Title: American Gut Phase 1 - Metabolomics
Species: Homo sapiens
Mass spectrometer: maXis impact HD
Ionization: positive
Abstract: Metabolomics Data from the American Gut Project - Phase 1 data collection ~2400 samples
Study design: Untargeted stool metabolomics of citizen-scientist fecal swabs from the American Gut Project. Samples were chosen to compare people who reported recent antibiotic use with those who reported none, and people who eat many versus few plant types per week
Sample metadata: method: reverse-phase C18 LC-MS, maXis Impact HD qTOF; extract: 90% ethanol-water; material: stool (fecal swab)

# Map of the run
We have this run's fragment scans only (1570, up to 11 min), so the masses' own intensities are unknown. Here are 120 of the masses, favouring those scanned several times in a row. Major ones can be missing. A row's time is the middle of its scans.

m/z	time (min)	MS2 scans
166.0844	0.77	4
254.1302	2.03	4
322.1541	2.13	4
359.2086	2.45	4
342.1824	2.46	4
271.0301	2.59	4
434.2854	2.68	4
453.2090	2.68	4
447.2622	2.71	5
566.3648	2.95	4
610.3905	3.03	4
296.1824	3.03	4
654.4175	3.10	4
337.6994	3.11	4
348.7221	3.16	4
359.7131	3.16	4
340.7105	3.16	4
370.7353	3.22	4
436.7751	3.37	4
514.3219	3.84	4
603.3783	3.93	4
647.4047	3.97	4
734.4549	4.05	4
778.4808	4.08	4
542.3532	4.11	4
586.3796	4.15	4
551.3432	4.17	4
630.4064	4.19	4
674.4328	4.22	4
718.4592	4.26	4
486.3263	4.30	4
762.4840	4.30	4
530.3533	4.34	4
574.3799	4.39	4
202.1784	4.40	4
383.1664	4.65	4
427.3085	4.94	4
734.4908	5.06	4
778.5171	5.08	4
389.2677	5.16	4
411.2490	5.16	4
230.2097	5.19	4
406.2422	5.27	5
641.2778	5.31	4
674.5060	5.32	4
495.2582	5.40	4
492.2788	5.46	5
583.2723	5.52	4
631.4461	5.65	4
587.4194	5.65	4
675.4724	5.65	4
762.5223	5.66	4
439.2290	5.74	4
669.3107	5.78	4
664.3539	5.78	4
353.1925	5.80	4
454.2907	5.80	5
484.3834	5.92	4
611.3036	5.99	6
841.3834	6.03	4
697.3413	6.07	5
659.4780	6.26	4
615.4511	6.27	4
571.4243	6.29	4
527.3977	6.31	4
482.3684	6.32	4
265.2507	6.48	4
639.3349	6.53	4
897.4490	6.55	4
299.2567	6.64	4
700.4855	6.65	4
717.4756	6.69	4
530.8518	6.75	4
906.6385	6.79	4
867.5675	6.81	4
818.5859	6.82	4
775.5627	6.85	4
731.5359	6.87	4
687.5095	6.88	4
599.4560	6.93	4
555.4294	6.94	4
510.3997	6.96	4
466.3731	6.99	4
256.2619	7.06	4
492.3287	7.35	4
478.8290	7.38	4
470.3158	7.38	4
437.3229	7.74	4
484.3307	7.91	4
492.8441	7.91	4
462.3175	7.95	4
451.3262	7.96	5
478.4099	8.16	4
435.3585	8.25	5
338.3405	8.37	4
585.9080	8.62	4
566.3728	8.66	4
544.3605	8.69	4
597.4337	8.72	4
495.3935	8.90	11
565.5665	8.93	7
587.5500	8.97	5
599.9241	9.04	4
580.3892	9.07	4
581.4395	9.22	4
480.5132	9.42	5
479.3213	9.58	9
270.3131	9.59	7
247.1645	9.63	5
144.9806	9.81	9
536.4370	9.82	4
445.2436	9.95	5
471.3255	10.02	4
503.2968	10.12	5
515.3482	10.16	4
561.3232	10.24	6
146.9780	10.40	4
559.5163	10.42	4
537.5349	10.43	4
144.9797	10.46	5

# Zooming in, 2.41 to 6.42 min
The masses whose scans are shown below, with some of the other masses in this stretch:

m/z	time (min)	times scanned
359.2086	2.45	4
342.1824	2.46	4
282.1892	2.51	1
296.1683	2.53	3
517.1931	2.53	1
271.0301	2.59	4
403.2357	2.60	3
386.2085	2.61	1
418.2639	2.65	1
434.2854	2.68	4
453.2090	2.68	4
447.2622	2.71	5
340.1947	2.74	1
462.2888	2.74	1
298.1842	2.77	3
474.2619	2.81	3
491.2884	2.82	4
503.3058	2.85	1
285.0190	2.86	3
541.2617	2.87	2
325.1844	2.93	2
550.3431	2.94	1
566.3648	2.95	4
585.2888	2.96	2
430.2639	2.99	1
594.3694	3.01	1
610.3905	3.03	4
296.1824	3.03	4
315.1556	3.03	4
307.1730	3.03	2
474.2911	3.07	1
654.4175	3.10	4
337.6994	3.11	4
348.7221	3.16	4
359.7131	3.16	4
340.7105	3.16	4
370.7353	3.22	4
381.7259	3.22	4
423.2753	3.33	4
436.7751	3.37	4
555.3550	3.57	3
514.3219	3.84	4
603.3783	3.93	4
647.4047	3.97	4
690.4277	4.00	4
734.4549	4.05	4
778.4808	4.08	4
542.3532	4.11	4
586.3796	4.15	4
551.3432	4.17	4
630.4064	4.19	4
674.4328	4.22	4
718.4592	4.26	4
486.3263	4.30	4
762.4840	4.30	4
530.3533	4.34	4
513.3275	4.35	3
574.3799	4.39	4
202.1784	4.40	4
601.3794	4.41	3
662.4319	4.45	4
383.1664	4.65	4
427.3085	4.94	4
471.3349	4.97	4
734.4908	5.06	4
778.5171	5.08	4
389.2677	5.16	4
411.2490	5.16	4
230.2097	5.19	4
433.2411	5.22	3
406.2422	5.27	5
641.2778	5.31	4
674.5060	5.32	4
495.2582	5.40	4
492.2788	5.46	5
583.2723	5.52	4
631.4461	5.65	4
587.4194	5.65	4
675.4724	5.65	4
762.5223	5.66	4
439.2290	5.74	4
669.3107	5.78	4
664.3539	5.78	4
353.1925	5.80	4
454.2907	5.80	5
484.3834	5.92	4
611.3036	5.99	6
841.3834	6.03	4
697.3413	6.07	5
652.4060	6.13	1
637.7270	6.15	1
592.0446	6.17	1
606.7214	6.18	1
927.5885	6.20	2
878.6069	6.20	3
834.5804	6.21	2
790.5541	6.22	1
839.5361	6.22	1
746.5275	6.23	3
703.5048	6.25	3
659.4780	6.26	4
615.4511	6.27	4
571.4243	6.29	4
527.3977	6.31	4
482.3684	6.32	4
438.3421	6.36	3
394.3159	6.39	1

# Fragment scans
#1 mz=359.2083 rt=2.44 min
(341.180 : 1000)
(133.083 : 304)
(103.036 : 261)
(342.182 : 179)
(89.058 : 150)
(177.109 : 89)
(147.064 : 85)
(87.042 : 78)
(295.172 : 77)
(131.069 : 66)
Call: Reads as magnesium adduct ion (MgC17H35O4S+). Confidence 0.81.

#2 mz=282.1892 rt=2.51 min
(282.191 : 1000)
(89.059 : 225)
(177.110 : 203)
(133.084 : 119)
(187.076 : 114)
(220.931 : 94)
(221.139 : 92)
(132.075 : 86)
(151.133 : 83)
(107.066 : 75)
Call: Composition C12H28NO6+; not identified further. A better scan would help confirm this.

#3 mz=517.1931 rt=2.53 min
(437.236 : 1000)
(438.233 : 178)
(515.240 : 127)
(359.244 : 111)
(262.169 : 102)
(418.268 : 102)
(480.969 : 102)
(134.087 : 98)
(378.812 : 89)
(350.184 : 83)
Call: Tentative composition C18H38NaO13S+. Another ion of the same compound would help confirm this. Confidence 0.59.
Peak formulas, by exact mass: 437.236 = C18H38NaO10+

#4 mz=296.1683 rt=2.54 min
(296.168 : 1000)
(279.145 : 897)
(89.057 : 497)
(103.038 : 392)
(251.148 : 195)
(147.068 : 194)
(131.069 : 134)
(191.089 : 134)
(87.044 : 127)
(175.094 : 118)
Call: Tentative composition C12H26NO7+. A better scan would help confirm this. Confidence 0.72.
Peak formulas, by exact mass: 296.168 = C12H26NO7+ (precursor); 279.145 = C12H23O7+; 251.148 = C11H23O6+; 103.038 = C4H7O3+; 87.044 = C4H7O2+

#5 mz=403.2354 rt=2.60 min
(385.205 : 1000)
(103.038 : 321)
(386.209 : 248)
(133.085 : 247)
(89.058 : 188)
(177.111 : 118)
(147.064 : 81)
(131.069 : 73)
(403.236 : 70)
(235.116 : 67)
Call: Reads as magnesium adduct ion (MgC14H36N4O6Na+). Confidence 0.73.

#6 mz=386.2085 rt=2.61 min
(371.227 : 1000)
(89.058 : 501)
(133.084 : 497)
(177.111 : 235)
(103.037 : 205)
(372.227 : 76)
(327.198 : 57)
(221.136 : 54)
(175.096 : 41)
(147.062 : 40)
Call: Reads as magnesium adduct ion (MgC13H34N2O9+). Confidence 0.74.

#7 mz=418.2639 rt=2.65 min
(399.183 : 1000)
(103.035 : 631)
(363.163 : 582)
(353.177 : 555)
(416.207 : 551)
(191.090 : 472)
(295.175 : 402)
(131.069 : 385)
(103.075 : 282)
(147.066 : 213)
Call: Unknown.

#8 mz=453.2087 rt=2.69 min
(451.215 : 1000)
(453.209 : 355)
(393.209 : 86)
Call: Tentative composition C18H38KO10+. Another ion of the same compound would help confirm this. Some main peaks are unassigned, so the spectrum may be mixed.

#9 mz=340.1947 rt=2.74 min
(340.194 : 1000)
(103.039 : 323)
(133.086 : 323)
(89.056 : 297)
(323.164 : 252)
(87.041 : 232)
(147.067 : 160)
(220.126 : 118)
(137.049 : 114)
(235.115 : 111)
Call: Tentative composition C14H30NO8+. A better scan would help confirm this.

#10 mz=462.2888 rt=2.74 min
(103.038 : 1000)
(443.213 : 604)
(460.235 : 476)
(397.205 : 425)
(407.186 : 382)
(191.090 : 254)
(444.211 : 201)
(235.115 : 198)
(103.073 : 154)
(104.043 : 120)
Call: Tentative composition C19H44NO11+. A better scan would help confirm this. Some main peaks are unassigned, so the spectrum may be mixed.

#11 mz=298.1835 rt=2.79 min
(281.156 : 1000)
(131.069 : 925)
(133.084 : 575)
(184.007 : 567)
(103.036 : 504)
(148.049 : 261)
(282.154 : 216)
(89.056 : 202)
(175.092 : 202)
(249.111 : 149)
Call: Mass differences fit NH3 to 281.156.

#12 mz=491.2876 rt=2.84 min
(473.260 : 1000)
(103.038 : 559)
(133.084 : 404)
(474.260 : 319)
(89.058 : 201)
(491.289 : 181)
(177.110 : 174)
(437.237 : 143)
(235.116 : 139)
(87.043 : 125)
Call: Mass differences fit NH3 to 474.260. By mass alone: 87.043 C4H7O2+.

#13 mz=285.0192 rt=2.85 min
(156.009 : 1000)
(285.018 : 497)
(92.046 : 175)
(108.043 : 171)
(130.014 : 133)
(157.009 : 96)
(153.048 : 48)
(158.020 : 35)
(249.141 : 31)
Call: [M+H]+ of C10H9ClN4O2S, probably Sulfachloropyridazine, Nc1ccc(S(=O)(=O)Nc2ccc(Cl)nn2)cc1. Confidence 0.89. Likely class: Benzene and substituted derivatives.
Peak formulas, by exact mass: 285.018 = C10H10ClN4O2S+ (precursor); 156.009 = C4H4N4OS+•; 153.048 = C7H9N2S+
Structure candidates for C10H9ClN4O2S [M+H]+, most likely first: Sulfachloropyridazine, Nc1ccc(S(=O)(=O)Nc2ccc(Cl)nn2)cc1 (0.89); Sulfaclozine, Nc1ccc(S(=O)(=O)Nc2cncc(Cl)n2)cc1 (0.04); other (0.07)

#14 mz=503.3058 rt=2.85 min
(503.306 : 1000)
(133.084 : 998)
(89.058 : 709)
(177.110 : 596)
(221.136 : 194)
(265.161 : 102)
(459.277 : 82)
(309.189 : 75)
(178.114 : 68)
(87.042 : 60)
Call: Composition C22H47O12+; not identified further. A better scan would help confirm this. Some main peaks are unassigned, so the spectrum may be mixed.

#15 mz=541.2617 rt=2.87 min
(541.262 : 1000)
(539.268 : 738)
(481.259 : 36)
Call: Tentative composition C22H46KO12+. Another ion of the same compound would help confirm this.

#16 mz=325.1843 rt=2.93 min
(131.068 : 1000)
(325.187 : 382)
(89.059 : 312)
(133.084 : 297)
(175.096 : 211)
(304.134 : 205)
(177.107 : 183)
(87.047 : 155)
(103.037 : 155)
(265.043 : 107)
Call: Tentative composition C14H29O8+. Some main peaks are unassigned, so the spectrum may be mixed.

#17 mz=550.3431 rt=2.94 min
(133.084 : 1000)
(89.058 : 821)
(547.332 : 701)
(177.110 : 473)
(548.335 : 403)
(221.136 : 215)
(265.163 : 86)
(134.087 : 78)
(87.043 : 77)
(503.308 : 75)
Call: Composition C23H52NO13+; not identified further. A better scan would help confirm this. Some main peaks are unassigned, so the spectrum may be mixed.

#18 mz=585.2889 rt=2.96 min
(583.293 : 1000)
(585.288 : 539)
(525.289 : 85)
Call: Tentative composition C24H50KO13+. Another ion of the same compound would help confirm this. Some main peaks are unassigned, so the spectrum may be mixed.

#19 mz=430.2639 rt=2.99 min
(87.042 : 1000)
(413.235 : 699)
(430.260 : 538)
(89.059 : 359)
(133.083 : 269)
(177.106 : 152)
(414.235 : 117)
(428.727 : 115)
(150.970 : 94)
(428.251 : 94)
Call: Mass differences fit NH3 to 413.235. By mass alone: 89.059 C4H9O2+. Possible markers: 89.059 (polyethylene glycol unit).

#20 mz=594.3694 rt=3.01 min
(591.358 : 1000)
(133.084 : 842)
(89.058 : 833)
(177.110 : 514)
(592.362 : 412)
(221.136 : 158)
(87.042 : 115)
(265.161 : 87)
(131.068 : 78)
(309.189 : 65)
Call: Tentative composition C25H56NO14+. A better scan would help confirm this. Some main peaks are unassigned, so the spectrum may be mixed.

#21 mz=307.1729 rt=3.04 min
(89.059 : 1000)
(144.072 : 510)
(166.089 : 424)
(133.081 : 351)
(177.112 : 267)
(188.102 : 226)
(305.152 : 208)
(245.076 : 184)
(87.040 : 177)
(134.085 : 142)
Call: By mass alone: 89.059 C4H9O2+. Possible markers: 89.059 (polyethylene glycol unit).

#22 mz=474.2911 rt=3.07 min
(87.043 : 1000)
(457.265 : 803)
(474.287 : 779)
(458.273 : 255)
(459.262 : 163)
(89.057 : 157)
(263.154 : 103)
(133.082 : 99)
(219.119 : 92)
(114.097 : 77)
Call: C20H44NO11+; most likely C20H40O11 as [M+NH4]+. No structure assigned. A better scan would help confirm this. Confidence 0.80.
Peak formulas, by exact mass: 474.287 = C20H44NO11+ (precursor); 457.265 = C20H41O11+; 87.043 = C4H7O2+
Structure candidates for C20H40O11 [M+NH4]+, most likely first: CC(=O)OCCOCCOCCOCCOCCOCCOCCOCCOCCO (in silico) (0.16); other (0.84)

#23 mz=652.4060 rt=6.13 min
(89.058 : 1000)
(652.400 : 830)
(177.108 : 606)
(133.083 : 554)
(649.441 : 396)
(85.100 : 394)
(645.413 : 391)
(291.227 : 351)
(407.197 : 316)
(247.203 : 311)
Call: By mass alone: 85.100 C6H13+.

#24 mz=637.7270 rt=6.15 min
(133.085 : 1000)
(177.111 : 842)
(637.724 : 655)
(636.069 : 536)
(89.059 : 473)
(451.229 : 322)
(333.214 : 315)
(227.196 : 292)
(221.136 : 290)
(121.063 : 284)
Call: By mass alone: 89.059 C4H9O2+. Possible markers: 89.059 (polyethylene glycol unit).

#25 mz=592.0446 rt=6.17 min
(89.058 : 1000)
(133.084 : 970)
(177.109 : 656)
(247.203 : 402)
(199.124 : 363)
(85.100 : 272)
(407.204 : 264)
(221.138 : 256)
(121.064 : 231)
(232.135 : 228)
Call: No confident match or formula.

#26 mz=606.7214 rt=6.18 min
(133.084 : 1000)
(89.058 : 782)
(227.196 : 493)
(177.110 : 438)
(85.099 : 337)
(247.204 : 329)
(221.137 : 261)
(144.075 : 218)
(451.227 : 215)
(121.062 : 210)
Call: Unknown.

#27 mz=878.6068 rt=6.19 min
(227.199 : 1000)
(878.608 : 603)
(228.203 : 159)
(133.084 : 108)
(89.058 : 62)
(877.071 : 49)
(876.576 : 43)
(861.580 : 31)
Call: Tentative composition C42H88NO17+. Another ion of the same compound would help confirm this.

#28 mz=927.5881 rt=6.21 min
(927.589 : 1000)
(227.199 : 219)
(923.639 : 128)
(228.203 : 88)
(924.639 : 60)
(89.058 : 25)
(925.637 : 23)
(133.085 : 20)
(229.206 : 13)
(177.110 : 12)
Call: Tentative composition C44H88NaO18+. A better scan would help confirm this.

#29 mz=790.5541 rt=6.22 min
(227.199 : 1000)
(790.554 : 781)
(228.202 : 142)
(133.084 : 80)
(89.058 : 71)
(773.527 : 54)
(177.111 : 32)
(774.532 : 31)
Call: Likely CCCCCCCCCCCC(=O)OCCOCCOCCOCCOCCOCCOCCOCCOCCOCCOCCOCCOCCO or a close isomer (C38H76O15, [M+NH4]+). Confidence 0.74.
Peak formulas, by exact mass: 790.554 = C38H80NO15+ (precursor); 773.527 = C38H77O15+; 227.199 = C14H27O2+

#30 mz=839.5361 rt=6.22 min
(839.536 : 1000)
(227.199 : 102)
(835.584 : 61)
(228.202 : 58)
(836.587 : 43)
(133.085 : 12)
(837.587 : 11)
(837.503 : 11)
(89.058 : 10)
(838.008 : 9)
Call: Tentative composition C40H80NaO16+.

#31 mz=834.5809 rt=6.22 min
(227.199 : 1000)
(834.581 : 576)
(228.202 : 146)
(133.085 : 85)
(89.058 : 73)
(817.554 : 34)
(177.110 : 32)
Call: Likely CCCCCCCCCCCC(=O)OCCOCCOCCOCCOCCOCCOCCOCCOCCOCCOCCOCCOCCOCCO or a close isomer (C40H80O16, [M+NH4]+). Confidence 0.76.
Peak formulas, by exact mass: 834.581 = C40H84NO16+ (precursor); 227.199 = C14H27O2+

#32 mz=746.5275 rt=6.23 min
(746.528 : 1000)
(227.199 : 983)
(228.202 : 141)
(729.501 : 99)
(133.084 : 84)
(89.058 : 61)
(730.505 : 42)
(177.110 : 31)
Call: Likely CCCCCCCCCCCC(=O)OCCOCCOCCOCCOCCOCCOCCOCCOCCOCCOCCOCCO or a close isomer (C36H72O14, [M+NH4]+). Confidence 0.72.
Peak formulas, by exact mass: 746.528 = C36H76NO14+ (precursor); 729.501 = C36H73O14+; 227.199 = C14H27O2+

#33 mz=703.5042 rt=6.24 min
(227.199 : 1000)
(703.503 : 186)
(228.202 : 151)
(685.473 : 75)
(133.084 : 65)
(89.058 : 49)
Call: C34H72NO13+; most likely C34H68O13 as [M+NH4]+. No structure assigned. What was isolated is the M+1 isotope of that ion. Confidence 0.75.

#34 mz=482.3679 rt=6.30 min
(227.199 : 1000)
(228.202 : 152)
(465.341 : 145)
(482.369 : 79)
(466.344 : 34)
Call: Likely CCCCCCCCCCCC(=O)OCCOCCOCCOCCOCCOCCO or a close isomer (C24H48O8, [M+NH4]+). Confidence 0.77.
Peak formulas, by exact mass: 482.369 = C24H52NO8+ (precursor); 465.341 = C24H49O8+; 227.199 = C14H27O2+

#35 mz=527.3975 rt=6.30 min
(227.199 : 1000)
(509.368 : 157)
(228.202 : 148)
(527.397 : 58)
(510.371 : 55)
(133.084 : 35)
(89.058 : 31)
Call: Formula candidates: C31H51N4O3+ 0.08.

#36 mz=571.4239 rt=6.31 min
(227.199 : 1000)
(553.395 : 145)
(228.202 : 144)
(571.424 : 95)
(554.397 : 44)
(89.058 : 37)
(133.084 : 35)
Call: Formula candidates: C33H55N4O4+ 0.09.

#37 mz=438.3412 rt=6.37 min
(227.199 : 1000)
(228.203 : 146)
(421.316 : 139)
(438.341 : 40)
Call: Likely CCCCCCCCCCCC(=O)OCCOCCOCCOCCOCCO or a close isomer (C22H44O7, [M+NH4]+). Confidence 0.75.
Peak formulas, by exact mass: 438.341 = C22H48NO7+ (precursor); 421.316 = C22H45O7+; 227.199 = C14H27O2+

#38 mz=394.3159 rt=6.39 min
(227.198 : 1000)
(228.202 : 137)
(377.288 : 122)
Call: C20H44NO6+; most likely C20H40O6 as [M+NH4]+. No structure assigned. Some main peaks are unassigned, so the spectrum may be mixed.

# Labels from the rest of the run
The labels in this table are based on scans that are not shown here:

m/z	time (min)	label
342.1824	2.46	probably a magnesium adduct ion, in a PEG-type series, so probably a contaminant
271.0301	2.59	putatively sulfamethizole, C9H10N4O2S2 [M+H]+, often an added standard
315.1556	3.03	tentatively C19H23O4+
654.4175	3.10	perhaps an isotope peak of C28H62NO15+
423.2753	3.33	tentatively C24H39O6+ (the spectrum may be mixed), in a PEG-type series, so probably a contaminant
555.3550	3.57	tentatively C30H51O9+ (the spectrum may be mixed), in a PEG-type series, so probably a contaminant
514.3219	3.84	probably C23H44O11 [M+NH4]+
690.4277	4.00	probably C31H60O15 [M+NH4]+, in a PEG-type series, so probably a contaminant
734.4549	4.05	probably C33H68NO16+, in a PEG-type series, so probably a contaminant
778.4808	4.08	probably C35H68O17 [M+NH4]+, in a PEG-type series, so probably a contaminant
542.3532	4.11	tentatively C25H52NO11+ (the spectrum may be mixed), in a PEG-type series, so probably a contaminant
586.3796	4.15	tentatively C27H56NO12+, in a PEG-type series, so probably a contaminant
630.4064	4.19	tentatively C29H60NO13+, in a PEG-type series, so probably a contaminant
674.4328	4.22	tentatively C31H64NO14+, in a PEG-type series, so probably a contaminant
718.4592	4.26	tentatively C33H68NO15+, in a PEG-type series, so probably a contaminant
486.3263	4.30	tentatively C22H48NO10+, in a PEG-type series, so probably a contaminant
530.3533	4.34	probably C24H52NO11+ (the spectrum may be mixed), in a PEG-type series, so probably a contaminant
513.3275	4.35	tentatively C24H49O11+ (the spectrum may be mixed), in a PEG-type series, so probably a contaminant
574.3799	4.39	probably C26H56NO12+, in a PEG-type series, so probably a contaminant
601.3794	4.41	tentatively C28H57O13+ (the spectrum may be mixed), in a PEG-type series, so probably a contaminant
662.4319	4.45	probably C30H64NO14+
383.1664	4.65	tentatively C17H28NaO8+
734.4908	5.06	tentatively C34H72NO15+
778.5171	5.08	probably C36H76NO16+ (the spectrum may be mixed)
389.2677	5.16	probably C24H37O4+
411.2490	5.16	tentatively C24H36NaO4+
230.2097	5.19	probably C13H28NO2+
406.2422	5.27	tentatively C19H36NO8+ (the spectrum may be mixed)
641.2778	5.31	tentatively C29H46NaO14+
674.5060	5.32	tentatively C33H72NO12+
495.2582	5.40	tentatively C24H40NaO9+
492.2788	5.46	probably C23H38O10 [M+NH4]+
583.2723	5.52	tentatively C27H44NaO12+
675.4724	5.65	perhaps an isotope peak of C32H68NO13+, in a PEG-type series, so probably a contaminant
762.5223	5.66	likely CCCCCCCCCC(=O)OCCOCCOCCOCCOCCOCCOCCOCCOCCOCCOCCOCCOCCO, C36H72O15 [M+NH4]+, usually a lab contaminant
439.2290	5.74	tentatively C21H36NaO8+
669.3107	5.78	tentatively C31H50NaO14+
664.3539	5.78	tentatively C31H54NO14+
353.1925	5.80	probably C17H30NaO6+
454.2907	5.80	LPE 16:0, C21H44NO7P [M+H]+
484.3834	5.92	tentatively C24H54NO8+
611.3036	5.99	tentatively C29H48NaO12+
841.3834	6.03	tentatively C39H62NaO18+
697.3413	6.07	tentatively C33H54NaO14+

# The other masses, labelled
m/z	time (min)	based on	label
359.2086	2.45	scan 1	probably a magnesium adduct ion, in a PEG-type series, so probably a contaminant
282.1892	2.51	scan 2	probably C12H28NO6+
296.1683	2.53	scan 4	tentatively C12H26NO7+
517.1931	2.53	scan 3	tentatively C18H38NaO13S+
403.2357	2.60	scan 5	probably a magnesium adduct ion, in a PEG-type series, so probably a contaminant
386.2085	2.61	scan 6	probably a magnesium adduct ion, in a PEG-type series, so probably a contaminant
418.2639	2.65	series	probably an ethoxylated polymer, in a series 44.026 Da apart in neutral mass
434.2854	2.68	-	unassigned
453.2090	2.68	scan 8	tentatively C18H38KO10+ (the spectrum may be mixed), in a PEG-type series, so probably a contaminant
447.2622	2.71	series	probably an ethoxylated polymer, in a series 44.026 Da apart in neutral mass
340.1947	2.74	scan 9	tentatively C14H30NO8+
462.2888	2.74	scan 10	tentatively C19H44NO11+ (the spectrum may be mixed), in a PEG-type series, so probably a contaminant
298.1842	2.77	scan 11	unassigned
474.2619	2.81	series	probably an ethoxylated polymer, in a series 44.026 Da apart in neutral mass
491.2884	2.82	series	probably an ethoxylated polymer, in a series 44.026 Da apart in neutral mass
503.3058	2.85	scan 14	probably C22H47O12+ (the spectrum may be mixed)
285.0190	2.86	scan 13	likely Sulfachloropyridazine, C10H9ClN4O2S [M+H]+, often an added standard
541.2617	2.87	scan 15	tentatively C22H46KO12+, in a PEG-type series, so probably a contaminant
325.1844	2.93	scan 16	tentatively C14H29O8+ (the spectrum may be mixed)
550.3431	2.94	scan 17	probably C23H52NO13+ (the spectrum may be mixed), in a PEG-type series, so probably a contaminant
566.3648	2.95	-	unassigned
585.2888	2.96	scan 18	tentatively C24H50KO13+ (the spectrum may be mixed), in a PEG-type series, so probably a contaminant
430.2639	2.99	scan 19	unassigned
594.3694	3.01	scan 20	tentatively C25H56NO14+ (the spectrum may be mixed), in a PEG-type series, so probably a contaminant
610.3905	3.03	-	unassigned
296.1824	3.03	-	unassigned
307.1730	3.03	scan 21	unassigned
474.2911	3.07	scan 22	probably C20H40O11 [M+NH4]+
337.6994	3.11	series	probably an ethoxylated polymer, in a series 44.026 Da apart in neutral mass
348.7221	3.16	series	probably an ethoxylated polymer, in a series 44.026 Da apart in neutral mass
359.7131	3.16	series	probably an ethoxylated polymer, in a series 44.026 Da apart in neutral mass
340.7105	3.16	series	probably an ethoxylated polymer, in a series 44.026 Da apart in neutral mass
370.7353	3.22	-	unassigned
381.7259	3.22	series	probably an ethoxylated polymer, in a series 44.026 Da apart in neutral mass
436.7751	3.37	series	probably an ethoxylated polymer, in a series 44.026 Da apart in neutral mass
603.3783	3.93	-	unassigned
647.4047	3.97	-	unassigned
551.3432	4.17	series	probably an ethoxylated polymer, in a series 44.026 Da apart in neutral mass
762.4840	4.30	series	probably an ethoxylated polymer, in a series 44.026 Da apart in neutral mass
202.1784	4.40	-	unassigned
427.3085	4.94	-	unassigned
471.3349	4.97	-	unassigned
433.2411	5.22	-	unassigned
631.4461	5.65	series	probably an ethoxylated polymer, in a series 44.026 Da apart in neutral mass
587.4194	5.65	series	probably an ethoxylated polymer, in a series 44.026 Da apart in neutral mass
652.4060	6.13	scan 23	unassigned
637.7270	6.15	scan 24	unassigned
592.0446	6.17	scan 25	unassigned
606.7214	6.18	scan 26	unassigned
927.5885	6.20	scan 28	tentatively C44H88NaO18+
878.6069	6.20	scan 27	tentatively C42H88NO17+
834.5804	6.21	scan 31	likely CCCCCCCCCCCC(=O)OCCOCCOCCOCCOCCOCCOCCOCCOCCOCCOCCOCCOCCOCCO or an isomer, C40H80O16 [M+NH4]+, usually a lab contaminant
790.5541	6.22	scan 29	likely CCCCCCCCCCCC(=O)OCCOCCOCCOCCOCCOCCOCCOCCOCCOCCOCCOCCOCCO or an isomer, C38H76O15 [M+NH4]+, usually a lab contaminant
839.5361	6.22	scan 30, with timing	probably [M+Na]+ of the molecule that gives 834.5804 (C40H80O16), usually a lab contaminant
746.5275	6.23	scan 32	likely CCCCCCCCCCCC(=O)OCCOCCOCCOCCOCCOCCOCCOCCOCCOCCOCCOCCO or an isomer, C36H72O14 [M+NH4]+, usually a lab contaminant
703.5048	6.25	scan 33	perhaps an isotope peak of C34H72NO13+, in a PEG-type series, so probably a contaminant
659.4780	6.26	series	probably an ethoxylated polymer, in a series 44.026 Da apart in neutral mass
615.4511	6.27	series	probably an ethoxylated polymer, in a series 44.026 Da apart in neutral mass
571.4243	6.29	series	probably an ethoxylated polymer, in a series 44.026 Da apart in neutral mass
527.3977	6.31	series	probably an ethoxylated polymer, in a series 44.026 Da apart in neutral mass
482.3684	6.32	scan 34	likely CCCCCCCCCCCC(=O)OCCOCCOCCOCCOCCOCCO or an isomer, C24H48O8 [M+NH4]+, usually a lab contaminant
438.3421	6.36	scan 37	likely CCCCCCCCCCCC(=O)OCCOCCOCCOCCOCCO or an isomer, C22H44O7 [M+NH4]+, usually a lab contaminant
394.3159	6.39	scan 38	probably C20H40O6 [M+NH4]+ (the spectrum may be mixed)

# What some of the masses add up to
- At 6.21 min, 2 masses probably come from one molecule, likely CCCCCCCCCCCC(=O)OCCOCCOCCOCCOCCOCCOCCOCCOCCOCCOCCOCCOCCOCCO or an isomer (C40H80O16), usually a lab contaminant: 834.5804 [M+NH4]+ and 839.5361 [M+Na]+.